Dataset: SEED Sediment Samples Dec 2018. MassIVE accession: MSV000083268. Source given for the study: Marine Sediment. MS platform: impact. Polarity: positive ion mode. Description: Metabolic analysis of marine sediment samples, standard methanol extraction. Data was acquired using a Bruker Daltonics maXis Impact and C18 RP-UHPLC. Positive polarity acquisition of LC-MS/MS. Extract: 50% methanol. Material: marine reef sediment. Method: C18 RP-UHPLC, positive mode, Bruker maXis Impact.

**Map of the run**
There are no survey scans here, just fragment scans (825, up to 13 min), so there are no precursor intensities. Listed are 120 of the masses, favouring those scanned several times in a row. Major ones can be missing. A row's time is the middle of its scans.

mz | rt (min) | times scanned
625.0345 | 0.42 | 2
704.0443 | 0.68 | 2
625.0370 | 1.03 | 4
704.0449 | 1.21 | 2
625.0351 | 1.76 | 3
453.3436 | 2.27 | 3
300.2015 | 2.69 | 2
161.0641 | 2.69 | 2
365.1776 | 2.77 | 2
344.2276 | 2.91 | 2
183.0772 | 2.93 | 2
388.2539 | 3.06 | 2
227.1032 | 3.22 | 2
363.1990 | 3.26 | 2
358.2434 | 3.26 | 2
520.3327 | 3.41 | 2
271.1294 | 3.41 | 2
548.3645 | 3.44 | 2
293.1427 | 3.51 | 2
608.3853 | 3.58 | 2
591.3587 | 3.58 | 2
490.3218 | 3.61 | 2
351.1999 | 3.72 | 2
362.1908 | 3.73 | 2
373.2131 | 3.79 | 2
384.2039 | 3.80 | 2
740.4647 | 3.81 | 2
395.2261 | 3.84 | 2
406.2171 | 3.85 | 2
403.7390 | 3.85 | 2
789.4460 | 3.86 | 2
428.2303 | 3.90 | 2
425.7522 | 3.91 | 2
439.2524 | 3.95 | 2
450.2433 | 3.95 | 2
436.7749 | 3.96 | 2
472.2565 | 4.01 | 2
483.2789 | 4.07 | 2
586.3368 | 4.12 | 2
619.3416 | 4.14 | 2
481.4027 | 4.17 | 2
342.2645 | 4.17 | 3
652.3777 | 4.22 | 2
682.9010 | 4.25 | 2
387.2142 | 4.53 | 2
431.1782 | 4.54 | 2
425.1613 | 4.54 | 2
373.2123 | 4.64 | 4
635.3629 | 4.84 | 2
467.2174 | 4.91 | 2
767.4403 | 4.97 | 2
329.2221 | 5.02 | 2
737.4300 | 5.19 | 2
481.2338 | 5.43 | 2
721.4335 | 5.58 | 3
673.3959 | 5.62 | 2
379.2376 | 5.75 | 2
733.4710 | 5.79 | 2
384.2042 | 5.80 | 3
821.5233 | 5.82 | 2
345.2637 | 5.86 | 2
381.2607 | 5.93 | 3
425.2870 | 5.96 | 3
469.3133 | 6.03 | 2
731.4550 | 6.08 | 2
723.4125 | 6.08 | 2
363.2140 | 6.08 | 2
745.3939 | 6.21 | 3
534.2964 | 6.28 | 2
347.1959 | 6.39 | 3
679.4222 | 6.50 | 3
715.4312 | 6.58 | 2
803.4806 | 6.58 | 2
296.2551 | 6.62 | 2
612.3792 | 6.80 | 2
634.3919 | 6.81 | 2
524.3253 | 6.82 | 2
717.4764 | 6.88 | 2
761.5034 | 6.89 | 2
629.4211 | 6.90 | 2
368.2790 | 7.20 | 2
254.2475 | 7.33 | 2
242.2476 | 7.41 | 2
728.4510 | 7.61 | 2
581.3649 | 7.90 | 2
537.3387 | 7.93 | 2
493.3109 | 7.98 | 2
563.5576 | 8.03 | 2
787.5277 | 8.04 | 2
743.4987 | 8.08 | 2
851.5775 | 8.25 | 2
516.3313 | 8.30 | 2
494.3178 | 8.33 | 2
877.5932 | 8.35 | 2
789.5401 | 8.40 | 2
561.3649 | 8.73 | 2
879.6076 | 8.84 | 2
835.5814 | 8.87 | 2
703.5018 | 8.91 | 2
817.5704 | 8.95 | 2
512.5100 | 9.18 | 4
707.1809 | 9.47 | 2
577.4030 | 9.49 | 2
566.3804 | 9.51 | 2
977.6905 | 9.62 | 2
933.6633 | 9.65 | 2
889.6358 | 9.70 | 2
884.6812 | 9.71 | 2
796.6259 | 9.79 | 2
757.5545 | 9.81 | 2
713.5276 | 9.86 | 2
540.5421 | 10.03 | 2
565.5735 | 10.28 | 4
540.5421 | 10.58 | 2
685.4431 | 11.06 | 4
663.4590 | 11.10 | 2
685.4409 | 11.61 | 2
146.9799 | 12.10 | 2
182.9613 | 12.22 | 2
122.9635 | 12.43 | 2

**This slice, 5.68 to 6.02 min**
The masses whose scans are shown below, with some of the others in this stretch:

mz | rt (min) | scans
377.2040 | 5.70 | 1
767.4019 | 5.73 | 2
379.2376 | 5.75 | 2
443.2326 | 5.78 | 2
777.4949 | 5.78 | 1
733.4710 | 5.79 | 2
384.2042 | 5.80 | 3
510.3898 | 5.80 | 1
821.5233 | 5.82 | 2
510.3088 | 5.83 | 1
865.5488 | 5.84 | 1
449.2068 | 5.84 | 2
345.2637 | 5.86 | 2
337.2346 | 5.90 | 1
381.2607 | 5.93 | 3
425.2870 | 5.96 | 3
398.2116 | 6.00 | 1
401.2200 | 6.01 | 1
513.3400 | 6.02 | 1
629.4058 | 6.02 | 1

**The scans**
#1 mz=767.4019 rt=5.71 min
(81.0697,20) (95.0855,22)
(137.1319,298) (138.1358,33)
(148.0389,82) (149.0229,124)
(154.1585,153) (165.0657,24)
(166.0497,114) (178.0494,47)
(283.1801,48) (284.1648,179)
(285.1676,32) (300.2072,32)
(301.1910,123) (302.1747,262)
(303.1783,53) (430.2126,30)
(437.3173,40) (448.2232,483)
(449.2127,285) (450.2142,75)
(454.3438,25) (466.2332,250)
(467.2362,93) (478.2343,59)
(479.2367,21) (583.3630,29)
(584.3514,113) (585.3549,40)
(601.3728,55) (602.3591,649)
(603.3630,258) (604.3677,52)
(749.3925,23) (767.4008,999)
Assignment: C44H55N4O8+; most likely C44H54N4O8 as [M+H]+. No structure assigned.
Peak formulas, by exact mass:
- 137.1319 = C10H17+
- 148.0389 = C8H6NO2+
- 149.0229 = C8H5O3+
- 154.1585 = C10H20N+
- 166.0497 = C8H8NO3+
- 178.0494 = C9H8NO3+
- 283.1801 = C18H23N2O+
- 301.1910 = C18H25N2O2+
- 302.1747 = C18H24NO3+
- 437.3173 = C33H41+
- 449.2127 = C22H31N3O7+•
- 466.2332 = C26H32N3O5+
- 584.3514 = C41H46NO2+
- 767.4008 = C44H55N4O8+ (precursor)

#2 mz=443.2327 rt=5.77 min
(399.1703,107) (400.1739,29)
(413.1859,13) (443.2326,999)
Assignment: Composition C28H31N2O3+; not identified further. Class: Benzopyrans.
Peak formulas, by exact mass:
- 399.1703 = C25H23N2O3+ (loss of C3H8)
- 413.1859 = C26H25N2O3+ (loss of C2H6)
- 443.2326 = C28H31N2O3+ (precursor)

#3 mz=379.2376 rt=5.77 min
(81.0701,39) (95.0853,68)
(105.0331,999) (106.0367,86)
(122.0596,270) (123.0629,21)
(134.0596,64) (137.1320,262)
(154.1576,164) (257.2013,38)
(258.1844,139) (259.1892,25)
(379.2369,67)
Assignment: [M+H]+ of C24H30N2O2; best candidate, uncertain: N-[(5-benzamido-1,3,3-trimethylcyclohexyl)methyl]benzamide, CC1(C)CC(NC(=O)c2ccccc2)CC(C)(CNC(=O)c2ccccc2)C1. Class: Benzene and substituted derivatives.
Candidates for C24H30N2O2 [M+H]+, with the chance of each:
- N-[(5-benzamido-1,3,3-trimethylcyclohexyl)methyl]benzamide, CC1(C)CC(NC(=O)c2ccccc2)CC(C)(CNC(=O)c2ccccc2)C1, p=0.65
- N-[4-(2-benzamidopropan-2-yl)-1-methylcyclohexyl]benzamide, CC1(NC(=O)c2ccccc2)CCC(C(C)(C)NC(=O)c2ccccc2)CC1, p=0.04
- something else, p=0.31
Peak formulas, by exact mass:
- 95.0853 = C7H11+
- 105.0331 = C7H5O+
- 122.0596 = C7H8NO+
- 134.0596 = C8H8NO+
- 137.1320 = C10H17+
- 154.1576 = C10H20N+
- 258.1844 = C17H24NO+
- 379.2369 = C24H31N2O2+ (precursor)

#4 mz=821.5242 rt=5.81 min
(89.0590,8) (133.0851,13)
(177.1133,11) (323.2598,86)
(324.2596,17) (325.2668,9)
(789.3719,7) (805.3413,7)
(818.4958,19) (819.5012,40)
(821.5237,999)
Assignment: By mass alone: 89.0590 C4H9O2+.

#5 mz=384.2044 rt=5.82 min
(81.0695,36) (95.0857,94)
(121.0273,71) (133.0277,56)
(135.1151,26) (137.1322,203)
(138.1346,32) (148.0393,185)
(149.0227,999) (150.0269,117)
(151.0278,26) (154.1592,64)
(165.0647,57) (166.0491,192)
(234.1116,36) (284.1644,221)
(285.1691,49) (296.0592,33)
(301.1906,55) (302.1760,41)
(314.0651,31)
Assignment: By mass alone: 137.1322 C10H17+, 95.0857 C7H11+.

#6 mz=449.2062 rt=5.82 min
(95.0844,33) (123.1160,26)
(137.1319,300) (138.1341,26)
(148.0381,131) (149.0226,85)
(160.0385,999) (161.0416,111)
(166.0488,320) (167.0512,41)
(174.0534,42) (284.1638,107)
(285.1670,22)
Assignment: C26H29N2O5+; most likely C26H28N2O5 as [M+H]+. No structure assigned.
Peak formulas, by exact mass:
- 137.1319 = C10H17+
- 148.0381 = C8H6NO2+
- 149.0226 = C8H5O3+
- 160.0385 = C9H6NO2+
- 166.0488 = C8H8NO3+
- 284.1638 = C18H22NO2+

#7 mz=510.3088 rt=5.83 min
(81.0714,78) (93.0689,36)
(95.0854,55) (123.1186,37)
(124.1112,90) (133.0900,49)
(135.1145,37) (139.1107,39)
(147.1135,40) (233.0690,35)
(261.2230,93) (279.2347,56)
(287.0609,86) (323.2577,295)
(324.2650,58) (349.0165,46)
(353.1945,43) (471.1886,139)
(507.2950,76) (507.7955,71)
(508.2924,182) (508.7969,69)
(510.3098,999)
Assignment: By mass alone: 124.1112 C8H14N+, 95.0854 C7H11+.

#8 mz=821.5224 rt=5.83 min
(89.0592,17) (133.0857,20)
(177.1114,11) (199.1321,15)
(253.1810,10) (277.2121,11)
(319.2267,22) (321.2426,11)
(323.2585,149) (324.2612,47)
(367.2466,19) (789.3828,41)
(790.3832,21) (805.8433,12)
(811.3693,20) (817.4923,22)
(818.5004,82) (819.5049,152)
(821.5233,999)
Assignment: By mass alone: 89.0592 C4H9O2+.

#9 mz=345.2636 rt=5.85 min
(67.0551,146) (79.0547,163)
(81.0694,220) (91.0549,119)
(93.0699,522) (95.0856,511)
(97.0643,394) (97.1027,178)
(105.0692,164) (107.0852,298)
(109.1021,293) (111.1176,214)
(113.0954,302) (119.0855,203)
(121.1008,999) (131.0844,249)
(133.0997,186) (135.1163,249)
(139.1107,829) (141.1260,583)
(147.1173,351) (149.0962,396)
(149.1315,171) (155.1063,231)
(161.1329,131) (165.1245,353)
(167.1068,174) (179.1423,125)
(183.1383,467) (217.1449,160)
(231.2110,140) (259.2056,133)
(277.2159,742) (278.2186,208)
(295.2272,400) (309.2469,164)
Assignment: Tentatively the lipid FA 18:1;O3 methyl ester (C19H36O5, [M+H]+).
Peak formulas, by exact mass:
- 79.0547 = C6H7+
- 81.0694 = C6H9+
- 91.0549 = C7H7+
- 93.0699 = C7H9+
- 95.0856 = C7H11+
- 97.0643 = C6H9O+
- 105.0692 = C8H9+
- 107.0852 = C8H11+
- 113.0954 = C7H13O+
- 119.0855 = C9H11+
- 121.1008 = C9H13+
- 131.0844 = C10H11+
- 135.1163 = C10H15+
- 139.1107 = C9H15O+
- 141.1260 = C9H17O+
- 147.1173 = C11H15+
- 149.0962 = C10H13O+
- 149.1315 = C11H17+
- 155.1063 = C9H15O2+
- 161.1329 = C12H17+
- 167.1068 = C10H15O2+
- 179.1423 = C12H19O+
- 183.1383 = C11H19O2+
- 231.2110 = C17H27+
- 259.2056 = C18H27O+
- 277.2159 = C18H29O2+

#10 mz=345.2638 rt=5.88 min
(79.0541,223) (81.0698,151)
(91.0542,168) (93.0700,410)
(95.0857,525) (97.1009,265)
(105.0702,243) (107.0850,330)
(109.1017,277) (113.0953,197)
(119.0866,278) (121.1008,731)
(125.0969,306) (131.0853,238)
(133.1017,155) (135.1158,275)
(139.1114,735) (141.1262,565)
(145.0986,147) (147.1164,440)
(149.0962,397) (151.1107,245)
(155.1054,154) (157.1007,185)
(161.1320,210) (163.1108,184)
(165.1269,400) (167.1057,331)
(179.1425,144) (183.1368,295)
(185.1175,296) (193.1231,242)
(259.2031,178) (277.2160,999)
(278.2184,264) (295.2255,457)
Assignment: Tentatively the lipid FA 18:1;O3 methyl ester (C19H36O5, [M+H]+).
Peak formulas, by exact mass:
- 79.0541 = C6H7+
- 81.0698 = C6H9+
- 91.0542 = C7H7+
- 93.0700 = C7H9+
- 95.0857 = C7H11+
- 97.1009 = C7H13+
- 105.0702 = C8H9+
- 107.0850 = C8H11+
- 109.1017 = C8H13+
- 113.0953 = C7H13O+
- 121.1008 = C9H13+
- 131.0853 = C10H11+
- 135.1158 = C10H15+
- 139.1114 = C9H15O+
- 141.1262 = C9H17O+
- 147.1164 = C11H15+
- 149.0962 = C10H13O+
- 151.1107 = C10H15O+
- 155.1054 = C9H15O2+
- 157.1007 = C12H13+
- 161.1320 = C12H17+
- 163.1108 = C11H15O+
- 165.1269 = C11H17O+
- 167.1057 = C10H15O2+
- 179.1425 = C12H19O+
- 183.1368 = C11H19O2+
- 185.1175 = C10H17O3+
- 277.2160 = C18H29O2+
- 295.2255 = C18H31O3+

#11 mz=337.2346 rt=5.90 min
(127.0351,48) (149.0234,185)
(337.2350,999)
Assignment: Best ion formula, uncertain: C18H34NaO4+. This scan alone may not settle the call.

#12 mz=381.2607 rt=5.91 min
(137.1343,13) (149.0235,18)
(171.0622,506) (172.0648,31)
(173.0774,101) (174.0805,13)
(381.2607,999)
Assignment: Best ion formula, uncertain: C20H38NaO5+.
Peak formulas, by exact mass:
- 171.0622 = C6H12NaO4+
- 173.0774 = C6H14NaO4+
- 381.2607 = C20H38NaO5+ (precursor)

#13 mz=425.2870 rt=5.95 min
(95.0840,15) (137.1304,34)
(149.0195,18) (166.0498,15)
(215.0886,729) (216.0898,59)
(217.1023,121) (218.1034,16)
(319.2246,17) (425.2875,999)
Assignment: C22H42NaO6+; most likely C22H42O6 as [M+Na]+. No structure assigned.
Peak formulas, by exact mass:
- 215.0886 = C8H16NaO5+
- 425.2875 = C22H42NaO6+ (precursor)

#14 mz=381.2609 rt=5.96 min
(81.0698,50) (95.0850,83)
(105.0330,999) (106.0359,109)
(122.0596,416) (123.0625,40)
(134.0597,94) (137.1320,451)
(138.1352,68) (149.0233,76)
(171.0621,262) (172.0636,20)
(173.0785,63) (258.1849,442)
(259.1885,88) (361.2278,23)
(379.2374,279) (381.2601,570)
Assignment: By mass alone: 137.1320 C10H17+, 122.0596 C7H8NO+, 95.0850 C7H11+, 81.0698 C6H9+.

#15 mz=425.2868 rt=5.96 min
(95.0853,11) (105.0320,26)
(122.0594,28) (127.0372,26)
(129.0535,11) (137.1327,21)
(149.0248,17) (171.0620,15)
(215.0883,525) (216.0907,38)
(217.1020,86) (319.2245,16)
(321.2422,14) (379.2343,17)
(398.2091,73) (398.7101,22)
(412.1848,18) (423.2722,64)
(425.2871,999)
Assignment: C22H42NaO6+; most likely C22H42O6 as [M+Na]+. No structure assigned.
Peak formulas, by exact mass:
- 137.1327 = C10H17+
- 215.0883 = C8H16NaO5+
- 425.2871 = C22H42NaO6+ (precursor)

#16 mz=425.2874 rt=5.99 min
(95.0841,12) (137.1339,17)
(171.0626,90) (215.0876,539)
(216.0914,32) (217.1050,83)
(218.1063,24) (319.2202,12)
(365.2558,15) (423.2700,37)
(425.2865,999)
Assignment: C22H42NaO6+; most likely C22H42O6 as [M+Na]+. No structure assigned.
Peak formulas, by exact mass:
- 171.0626 = C6H12NaO4+
- 215.0876 = C8H16NaO5+
- 217.1050 = C8H18NaO5+
- 425.2865 = C22H42NaO6+ (precursor)

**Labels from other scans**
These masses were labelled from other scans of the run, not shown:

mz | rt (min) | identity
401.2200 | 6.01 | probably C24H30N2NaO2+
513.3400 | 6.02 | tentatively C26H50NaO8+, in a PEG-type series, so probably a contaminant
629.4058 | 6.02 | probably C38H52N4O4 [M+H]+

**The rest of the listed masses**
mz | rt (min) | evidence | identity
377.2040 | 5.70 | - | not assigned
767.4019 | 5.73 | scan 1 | probably C44H54N4O8 [M+H]+
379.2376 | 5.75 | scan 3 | tentatively N-[(5-benzamido-1,3,3-trimethylcyclohexyl)methyl]benzamide, C24H30N2O2 [M+H]+, usually a lab contaminant
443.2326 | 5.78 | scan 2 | C28H31N2O3+
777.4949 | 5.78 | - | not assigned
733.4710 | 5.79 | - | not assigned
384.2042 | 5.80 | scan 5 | not assigned
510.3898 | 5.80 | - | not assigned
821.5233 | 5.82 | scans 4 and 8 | not assigned
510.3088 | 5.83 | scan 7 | not assigned
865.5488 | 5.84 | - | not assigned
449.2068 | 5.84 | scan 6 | probably C26H28N2O5 [M+H]+
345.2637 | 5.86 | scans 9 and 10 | tentatively FA 18:1;O3 methyl ester, C19H36O5 [M+H]+
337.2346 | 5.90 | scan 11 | tentatively C18H34NaO4+, in a PEG-type series, so probably a contaminant
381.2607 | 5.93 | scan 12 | tentatively C20H38NaO5+, in a PEG-type series, so probably a contaminant
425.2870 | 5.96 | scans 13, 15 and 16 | probably C22H42O6 [M+Na]+, in a PEG-type series, so probably a contaminant
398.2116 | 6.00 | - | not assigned